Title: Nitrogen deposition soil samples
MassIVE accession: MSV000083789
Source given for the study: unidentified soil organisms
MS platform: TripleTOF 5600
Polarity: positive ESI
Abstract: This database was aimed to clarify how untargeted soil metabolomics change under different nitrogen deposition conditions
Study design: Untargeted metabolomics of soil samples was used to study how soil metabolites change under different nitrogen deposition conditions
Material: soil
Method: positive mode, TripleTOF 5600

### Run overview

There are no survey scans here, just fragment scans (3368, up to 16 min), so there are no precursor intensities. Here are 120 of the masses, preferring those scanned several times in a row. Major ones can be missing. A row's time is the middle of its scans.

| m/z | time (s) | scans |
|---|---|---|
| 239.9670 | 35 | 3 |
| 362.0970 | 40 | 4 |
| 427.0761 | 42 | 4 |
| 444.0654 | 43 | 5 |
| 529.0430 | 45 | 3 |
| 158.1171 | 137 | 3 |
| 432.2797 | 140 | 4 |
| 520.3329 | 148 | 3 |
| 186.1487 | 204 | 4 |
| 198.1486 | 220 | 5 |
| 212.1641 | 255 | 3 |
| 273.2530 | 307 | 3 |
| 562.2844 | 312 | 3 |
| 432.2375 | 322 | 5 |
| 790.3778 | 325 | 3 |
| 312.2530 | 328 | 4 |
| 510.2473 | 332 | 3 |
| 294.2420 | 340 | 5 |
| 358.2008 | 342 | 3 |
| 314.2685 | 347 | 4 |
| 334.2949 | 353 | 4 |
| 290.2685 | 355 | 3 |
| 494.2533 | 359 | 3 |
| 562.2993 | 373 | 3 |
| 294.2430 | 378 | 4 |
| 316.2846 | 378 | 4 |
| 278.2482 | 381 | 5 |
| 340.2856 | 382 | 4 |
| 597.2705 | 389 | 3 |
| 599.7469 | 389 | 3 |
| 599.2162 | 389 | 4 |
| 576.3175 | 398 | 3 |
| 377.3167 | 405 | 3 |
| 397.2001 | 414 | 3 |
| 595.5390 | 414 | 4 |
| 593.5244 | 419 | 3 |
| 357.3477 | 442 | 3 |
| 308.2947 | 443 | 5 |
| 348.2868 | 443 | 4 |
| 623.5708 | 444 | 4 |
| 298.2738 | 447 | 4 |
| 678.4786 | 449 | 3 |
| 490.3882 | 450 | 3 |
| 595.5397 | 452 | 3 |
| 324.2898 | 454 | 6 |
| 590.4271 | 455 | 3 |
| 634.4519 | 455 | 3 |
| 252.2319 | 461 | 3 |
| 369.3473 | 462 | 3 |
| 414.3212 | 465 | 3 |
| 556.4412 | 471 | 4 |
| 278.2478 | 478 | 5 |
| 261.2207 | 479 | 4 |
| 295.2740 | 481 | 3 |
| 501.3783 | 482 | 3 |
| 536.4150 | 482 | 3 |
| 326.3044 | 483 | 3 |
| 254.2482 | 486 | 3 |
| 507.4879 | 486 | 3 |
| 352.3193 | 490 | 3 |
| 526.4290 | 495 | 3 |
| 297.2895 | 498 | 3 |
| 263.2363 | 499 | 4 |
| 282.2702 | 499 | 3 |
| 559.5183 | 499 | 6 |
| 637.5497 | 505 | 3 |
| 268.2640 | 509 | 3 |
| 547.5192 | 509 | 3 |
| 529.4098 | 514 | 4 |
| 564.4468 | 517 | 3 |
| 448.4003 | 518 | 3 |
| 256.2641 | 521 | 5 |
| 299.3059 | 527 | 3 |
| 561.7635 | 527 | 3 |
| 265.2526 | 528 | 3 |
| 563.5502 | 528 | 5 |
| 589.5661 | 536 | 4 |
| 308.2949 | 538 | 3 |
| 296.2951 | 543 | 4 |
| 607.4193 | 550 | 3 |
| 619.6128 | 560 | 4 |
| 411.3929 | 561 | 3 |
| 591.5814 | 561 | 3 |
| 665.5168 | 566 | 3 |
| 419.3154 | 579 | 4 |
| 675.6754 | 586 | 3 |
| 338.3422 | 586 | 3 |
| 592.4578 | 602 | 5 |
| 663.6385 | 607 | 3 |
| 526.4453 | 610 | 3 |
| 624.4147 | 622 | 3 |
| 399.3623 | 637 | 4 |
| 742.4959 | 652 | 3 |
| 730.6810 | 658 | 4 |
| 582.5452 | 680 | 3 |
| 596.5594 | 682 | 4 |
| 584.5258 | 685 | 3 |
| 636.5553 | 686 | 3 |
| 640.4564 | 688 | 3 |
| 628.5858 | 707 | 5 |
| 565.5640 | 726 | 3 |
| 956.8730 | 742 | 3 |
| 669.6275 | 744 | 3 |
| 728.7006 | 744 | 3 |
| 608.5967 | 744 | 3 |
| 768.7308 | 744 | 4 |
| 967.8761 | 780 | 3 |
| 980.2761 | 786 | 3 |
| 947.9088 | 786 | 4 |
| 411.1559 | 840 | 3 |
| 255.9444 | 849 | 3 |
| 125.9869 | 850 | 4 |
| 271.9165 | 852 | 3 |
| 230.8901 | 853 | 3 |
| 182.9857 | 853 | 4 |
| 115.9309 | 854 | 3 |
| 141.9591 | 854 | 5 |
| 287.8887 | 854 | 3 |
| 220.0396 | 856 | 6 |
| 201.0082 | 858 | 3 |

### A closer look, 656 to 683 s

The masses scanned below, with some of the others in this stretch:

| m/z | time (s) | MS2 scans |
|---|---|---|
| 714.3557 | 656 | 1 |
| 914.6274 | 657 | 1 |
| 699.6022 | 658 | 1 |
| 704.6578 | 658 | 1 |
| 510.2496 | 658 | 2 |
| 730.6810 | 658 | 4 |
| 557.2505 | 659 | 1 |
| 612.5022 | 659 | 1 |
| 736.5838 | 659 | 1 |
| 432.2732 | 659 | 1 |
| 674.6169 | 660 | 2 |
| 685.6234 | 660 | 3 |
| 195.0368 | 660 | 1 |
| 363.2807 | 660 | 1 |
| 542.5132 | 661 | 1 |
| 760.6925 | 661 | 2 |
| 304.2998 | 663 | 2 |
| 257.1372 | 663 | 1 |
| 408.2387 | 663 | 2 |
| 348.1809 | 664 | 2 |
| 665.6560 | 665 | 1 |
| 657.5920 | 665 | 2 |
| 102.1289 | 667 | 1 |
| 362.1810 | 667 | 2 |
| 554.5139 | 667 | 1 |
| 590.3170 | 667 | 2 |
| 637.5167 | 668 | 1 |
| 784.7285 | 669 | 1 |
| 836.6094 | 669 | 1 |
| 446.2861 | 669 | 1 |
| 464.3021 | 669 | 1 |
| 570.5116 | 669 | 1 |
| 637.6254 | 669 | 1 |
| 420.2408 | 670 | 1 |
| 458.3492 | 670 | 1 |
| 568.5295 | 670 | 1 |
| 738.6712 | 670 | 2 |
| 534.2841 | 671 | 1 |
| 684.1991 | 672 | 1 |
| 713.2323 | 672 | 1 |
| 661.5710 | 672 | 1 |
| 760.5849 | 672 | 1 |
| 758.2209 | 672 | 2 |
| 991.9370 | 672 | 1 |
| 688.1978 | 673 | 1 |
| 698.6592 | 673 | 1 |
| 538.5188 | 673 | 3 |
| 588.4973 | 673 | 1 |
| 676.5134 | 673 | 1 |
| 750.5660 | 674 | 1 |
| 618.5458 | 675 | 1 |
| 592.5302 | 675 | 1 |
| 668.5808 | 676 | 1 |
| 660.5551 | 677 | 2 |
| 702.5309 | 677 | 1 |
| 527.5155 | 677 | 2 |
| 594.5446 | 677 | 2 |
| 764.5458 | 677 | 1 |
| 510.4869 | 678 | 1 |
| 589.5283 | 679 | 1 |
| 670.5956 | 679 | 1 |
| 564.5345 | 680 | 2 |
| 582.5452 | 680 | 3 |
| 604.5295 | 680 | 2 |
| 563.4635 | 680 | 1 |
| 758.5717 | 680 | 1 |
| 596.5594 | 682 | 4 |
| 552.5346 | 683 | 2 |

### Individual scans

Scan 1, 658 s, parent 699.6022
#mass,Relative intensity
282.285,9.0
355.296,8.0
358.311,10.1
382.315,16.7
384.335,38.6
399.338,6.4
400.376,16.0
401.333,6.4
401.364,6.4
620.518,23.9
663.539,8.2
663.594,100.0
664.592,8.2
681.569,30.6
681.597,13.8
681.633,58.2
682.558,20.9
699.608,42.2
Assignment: Losses from the precursor: H2O to 681.597.

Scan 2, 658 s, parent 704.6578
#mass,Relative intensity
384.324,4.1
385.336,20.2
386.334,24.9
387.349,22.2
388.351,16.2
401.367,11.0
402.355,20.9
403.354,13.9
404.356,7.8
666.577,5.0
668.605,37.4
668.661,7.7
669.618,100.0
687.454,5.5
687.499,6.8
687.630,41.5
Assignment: Losses from the precursor: NH3 to 687.630, H2O + NH3 to 669.618.

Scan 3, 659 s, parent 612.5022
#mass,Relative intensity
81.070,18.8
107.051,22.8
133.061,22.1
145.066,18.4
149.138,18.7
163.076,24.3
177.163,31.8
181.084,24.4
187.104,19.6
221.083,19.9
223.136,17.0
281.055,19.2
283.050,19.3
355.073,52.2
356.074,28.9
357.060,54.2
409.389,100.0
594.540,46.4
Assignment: Fragments with one fitting formula: 81.070 C6H9+.

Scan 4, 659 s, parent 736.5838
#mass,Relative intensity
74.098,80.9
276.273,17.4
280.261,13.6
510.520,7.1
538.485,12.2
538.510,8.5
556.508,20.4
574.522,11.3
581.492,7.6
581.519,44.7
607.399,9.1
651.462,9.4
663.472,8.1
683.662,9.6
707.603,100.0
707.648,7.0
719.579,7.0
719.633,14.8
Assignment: Best ion formula, uncertain: C40H83NO8P+.
Assigned peaks: 538.485 C33H64NO4+; 556.508 C37H66NO2+; 574.522 C37H68NO3+; 581.492 C32H70O6P+ (loss of C8H13NO2)

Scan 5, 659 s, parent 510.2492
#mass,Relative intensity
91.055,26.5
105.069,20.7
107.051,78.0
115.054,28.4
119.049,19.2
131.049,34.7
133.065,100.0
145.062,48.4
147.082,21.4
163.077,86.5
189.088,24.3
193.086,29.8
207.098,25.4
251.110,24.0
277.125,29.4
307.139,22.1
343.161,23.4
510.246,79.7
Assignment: Composition C29H36NO7+; not identified further. Class: Benzene and substituted derivatives.
Assigned peaks: 91.055 C7H7+; 105.069 C8H9+; 115.054 C9H7+; 119.049 C8H7O+; 131.049 C9H7O+; 133.065 C9H9O+; 147.082 C10H11O+; 163.077 C10H11O2+; 193.086 C11H13O3+; 510.246 C29H36NO7+ (precursor)

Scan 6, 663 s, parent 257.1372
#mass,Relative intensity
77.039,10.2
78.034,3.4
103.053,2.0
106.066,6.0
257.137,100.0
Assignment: Likely formula C11H22O5 ([M+Na]+, ion C11H22NaO5+). Class: Carboxylic acids and derivatives. Another ion of the same compound would help confirm this.
Assigned peaks: 77.039 C6H5+; 103.053 C8H7+; 257.137 C11H22NaO5+ (precursor)

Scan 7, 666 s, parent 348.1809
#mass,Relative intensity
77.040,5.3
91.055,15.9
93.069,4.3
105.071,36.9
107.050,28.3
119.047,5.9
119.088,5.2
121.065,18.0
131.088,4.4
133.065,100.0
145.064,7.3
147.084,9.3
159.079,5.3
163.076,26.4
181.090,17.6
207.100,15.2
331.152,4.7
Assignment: Composition C19H26NO5+; not identified further.
Assigned peaks: 77.040 C6H5+; 91.055 C7H7+; 93.069 C7H9+; 105.071 C8H9+; 107.050 C7H7O+; 121.065 C8H9O+; 133.065 C9H9O+; 145.064 C10H9O+; 163.076 C10H11O2+ (loss of C9H15NO3); 207.100 C12H15O3+ (loss of C7H11NO2)

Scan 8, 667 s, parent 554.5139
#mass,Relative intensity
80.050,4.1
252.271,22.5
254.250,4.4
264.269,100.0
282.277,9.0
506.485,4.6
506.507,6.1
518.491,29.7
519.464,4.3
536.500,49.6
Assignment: Likely formula C34H67NO4 ([M+H]+, ion C34H68NO4+).
Assigned peaks: 80.050 C5H6N+; 254.250 C16H32NO+; 264.269 C18H34N+; 518.491 C34H64NO2+ (loss of 2 H2O)

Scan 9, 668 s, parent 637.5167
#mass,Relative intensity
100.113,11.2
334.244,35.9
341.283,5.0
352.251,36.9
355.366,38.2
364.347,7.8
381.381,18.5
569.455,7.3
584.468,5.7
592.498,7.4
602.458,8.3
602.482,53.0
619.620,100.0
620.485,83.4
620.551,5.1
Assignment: Losses from the precursor: H2O + NH3 to 602.482. Fragments with one fitting formula: 100.113 C6H14N+.

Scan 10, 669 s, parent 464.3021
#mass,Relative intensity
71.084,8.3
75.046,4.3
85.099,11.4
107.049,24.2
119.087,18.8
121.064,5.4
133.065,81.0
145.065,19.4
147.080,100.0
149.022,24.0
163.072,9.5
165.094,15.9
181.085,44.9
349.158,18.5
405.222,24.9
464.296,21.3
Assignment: Composition C26H42NO6+; not identified further.
Assigned peaks: 107.049 C7H7O+; 119.087 C9H11+; 121.064 C8H9O+; 133.065 C9H9O+; 145.065 C10H9O+; 147.080 C10H11O+; 181.085 C10H13O3+; 464.296 C26H42NO6+ (precursor)

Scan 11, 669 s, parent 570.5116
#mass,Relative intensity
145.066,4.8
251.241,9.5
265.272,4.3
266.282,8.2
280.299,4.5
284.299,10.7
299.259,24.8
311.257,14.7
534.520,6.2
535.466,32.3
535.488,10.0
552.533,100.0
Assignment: Composition C34H68NO5+; not identified further. Much of the strong signal is not assigned to this ion.

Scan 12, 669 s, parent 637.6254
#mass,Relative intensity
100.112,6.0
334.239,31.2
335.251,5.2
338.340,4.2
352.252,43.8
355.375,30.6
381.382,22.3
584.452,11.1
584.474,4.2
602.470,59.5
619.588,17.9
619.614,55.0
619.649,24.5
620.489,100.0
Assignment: Losses from the precursor: H2O to 619.614. Fragments with one fitting formula: 100.112 C6H14N+.

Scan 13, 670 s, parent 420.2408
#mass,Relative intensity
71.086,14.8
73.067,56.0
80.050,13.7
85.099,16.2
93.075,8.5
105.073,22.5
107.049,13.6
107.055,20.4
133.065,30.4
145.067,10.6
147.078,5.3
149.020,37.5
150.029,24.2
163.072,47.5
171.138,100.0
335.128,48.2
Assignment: Fragments with one fitting formula: 80.050 C5H6N+, 71.086 C5H11+.

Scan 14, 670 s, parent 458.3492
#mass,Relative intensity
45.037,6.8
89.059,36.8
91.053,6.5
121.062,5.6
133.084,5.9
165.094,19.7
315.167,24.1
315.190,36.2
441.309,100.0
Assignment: Best ion formula, uncertain: C25H48NO6+.

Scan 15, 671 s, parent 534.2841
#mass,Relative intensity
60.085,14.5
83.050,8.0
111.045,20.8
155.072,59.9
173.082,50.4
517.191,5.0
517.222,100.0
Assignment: Fragments with one fitting formula: 111.045 C6H7O2+, 83.050 C5H7O+.

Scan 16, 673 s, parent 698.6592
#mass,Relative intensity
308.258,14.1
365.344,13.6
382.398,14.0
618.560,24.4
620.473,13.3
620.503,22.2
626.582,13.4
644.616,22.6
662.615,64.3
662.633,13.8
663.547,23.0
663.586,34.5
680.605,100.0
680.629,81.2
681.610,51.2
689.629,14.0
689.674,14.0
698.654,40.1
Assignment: No confident match or formula.

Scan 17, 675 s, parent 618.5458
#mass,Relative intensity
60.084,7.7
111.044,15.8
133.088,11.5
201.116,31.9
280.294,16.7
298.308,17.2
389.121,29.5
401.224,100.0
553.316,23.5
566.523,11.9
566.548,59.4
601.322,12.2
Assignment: Composition C37H73NNaO4+; not identified further. Another ion of the same compound would help confirm this.

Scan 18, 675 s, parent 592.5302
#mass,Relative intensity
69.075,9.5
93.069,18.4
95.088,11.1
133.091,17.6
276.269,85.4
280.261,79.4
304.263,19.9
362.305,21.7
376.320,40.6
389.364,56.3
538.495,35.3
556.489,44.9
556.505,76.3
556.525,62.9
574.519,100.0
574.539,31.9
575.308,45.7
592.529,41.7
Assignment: A weak lead: Cer 37:3;O3, C37H69NO4, [M+H]+.
Assigned peaks: 93.069 C7H9+; 276.269 C19H34N+; 304.263 C20H34NO+; 362.305 C23H40NO2+; 376.320 C24H42NO2+; 389.364 C23H49O4+; 574.519 C37H68NO3+ (loss of H2O); 592.529 C37H70NO4+ (precursor)

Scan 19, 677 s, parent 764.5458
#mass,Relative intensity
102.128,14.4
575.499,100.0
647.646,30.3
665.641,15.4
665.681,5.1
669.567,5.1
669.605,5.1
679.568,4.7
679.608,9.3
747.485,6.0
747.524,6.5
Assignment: Best ion formula, uncertain: C40H79NO10P+. This scan alone may not settle the call.
Assigned peaks: 669.567 C40H77O7+ (loss of H2NO3P); 747.524 C40H76O10P+ (loss of NH3)

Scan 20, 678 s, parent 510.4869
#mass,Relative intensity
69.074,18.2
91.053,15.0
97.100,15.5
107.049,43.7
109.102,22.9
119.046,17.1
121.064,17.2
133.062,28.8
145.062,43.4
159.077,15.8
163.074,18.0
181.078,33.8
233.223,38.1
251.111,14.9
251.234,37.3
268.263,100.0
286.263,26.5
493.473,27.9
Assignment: Best ion formula, uncertain: C32H64NO3+. Another ion of the same compound would help confirm this. Much of the strong signal is not assigned to this ion.

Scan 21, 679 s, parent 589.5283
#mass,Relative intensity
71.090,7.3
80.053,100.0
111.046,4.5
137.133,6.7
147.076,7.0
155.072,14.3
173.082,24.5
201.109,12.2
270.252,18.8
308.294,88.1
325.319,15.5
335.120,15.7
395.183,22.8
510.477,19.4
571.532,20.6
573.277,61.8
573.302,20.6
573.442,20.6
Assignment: Fragments with one fitting formula: 147.076 C5H11N2O3+, 137.133 C10H17+.

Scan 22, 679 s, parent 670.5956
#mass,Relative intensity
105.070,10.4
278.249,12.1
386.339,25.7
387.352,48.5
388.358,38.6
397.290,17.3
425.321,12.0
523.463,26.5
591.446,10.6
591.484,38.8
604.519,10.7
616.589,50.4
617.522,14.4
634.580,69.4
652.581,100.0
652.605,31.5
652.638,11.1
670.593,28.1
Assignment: Best ion formula, uncertain: C40H80NO6+.

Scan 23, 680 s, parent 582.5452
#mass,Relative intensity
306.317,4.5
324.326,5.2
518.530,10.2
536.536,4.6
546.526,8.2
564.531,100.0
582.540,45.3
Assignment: Best ion formula, uncertain: C36H72NO4+. Another ion of the same compound would help confirm this.

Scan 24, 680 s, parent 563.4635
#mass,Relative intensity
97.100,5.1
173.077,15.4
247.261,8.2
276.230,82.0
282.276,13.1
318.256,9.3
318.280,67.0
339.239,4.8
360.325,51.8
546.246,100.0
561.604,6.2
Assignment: Best ion formula, uncertain: C33H64NaO5+. Another ion of the same compound would help confirm this.
Assigned peaks: 97.100 C7H13+; 173.077 C6H14NaO4+

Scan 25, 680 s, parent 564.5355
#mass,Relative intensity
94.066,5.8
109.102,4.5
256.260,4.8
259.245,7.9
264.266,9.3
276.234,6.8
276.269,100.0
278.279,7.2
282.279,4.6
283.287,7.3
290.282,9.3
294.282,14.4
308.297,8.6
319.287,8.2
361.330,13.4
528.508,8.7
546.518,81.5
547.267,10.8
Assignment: Likely formula C36H69NO3 ([M+H]+, ion C36H70NO3+).

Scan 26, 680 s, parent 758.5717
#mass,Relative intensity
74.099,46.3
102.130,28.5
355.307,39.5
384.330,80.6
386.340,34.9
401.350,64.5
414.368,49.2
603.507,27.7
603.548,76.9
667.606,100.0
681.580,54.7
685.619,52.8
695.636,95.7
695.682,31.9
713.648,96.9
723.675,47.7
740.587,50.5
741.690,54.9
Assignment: Best ion formula, uncertain: C42H81NO8P+.

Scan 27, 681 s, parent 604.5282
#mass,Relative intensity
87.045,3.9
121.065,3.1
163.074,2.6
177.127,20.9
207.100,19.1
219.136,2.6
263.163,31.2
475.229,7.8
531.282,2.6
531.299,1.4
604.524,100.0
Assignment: Probably Cer 36:1;O3, C36H71NO4, as [M+Na]+. Another ion of the same compound would help confirm this.
Assigned peaks: 87.045 C4H7O2+; 121.065 C8H9O+; 163.074 C8H12NaO2+; 177.127 C12H17O+; 207.100 C10H16NaO3+; 219.136 C12H20NaO2+; 604.524 C36H71NNaO4+ (precursor)

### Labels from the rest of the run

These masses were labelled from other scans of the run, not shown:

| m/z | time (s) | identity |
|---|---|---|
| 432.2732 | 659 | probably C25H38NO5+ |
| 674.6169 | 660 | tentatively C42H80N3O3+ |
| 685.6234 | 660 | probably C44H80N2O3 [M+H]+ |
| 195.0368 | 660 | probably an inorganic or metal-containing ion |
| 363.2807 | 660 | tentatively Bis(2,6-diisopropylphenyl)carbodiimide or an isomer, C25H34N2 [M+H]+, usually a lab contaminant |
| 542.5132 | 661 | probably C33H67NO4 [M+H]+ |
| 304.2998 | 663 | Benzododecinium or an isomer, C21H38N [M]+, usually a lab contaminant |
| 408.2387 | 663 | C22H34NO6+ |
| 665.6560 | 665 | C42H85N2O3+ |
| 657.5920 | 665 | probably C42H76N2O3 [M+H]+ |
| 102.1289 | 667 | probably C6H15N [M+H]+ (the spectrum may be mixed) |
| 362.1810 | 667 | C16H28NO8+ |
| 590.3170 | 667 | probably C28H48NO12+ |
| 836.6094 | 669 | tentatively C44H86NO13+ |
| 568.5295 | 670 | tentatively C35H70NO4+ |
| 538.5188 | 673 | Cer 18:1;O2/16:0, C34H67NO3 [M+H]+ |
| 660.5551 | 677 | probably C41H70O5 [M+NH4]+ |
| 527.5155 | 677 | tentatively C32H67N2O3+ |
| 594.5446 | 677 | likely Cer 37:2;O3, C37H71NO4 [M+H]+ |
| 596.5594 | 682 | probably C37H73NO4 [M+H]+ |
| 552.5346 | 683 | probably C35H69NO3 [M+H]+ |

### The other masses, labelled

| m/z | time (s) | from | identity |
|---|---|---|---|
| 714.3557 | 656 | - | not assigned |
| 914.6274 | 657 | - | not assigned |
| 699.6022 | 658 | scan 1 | not assigned |
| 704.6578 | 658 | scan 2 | not assigned |
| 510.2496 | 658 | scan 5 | C29H36NO7+ |
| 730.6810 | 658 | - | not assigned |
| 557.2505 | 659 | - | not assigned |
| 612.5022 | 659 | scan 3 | not assigned |
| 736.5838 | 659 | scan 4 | tentatively C40H83NO8P+ |
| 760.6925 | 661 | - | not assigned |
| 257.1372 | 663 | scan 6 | probably C11H22O5 [M+Na]+ |
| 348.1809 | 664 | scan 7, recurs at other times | C19H26NO5+ (perhaps background, or a peak's tail) |
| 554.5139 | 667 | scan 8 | probably C34H67NO4 [M+H]+ |
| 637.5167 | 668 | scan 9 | not assigned |
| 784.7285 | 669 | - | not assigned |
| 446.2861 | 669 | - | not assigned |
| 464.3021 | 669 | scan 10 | C26H42NO6+ |
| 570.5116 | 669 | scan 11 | probably C34H68NO5+ (the spectrum may be mixed) |
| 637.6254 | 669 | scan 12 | not assigned |
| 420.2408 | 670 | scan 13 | not assigned |
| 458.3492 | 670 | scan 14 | tentatively C25H48NO6+ |
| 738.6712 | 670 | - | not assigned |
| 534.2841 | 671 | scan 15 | not assigned |
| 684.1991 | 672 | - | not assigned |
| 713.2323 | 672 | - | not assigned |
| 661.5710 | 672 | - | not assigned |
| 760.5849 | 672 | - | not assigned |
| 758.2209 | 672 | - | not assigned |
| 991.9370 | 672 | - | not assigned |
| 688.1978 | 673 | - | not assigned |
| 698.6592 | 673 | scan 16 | not assigned |
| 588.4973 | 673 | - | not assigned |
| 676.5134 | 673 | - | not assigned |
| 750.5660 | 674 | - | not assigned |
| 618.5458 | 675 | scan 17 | probably C37H73NNaO4+ |
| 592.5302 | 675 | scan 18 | tentatively Cer 37:3;O3, C37H69NO4 [M+H]+ |
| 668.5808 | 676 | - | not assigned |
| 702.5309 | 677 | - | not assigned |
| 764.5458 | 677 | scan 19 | tentatively C40H79NO10P+ |
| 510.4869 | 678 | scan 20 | tentatively C32H64NO3+ (the spectrum may be mixed) |
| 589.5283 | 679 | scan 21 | not assigned |
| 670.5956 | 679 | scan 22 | tentatively C40H80NO6+ |
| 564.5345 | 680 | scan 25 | probably C36H69NO3 [M+H]+ |
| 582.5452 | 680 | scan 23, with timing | probably [M+H]+ of the molecule that gives 604.5295 (likely Cer 36:1;O3) |
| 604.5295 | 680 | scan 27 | likely Cer 36:1;O3, C36H71NO4 [M+Na]+ |
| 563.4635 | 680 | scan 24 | tentatively C33H64NaO5+ |
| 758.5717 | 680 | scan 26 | tentatively C42H81NO8P+ |

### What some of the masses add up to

- At 680 s, 2 masses probably come from one molecule, likely Cer 36:1;O3 (C36H71NO4): 604.5295 [M+Na]+ and 582.5452 [M+H]+.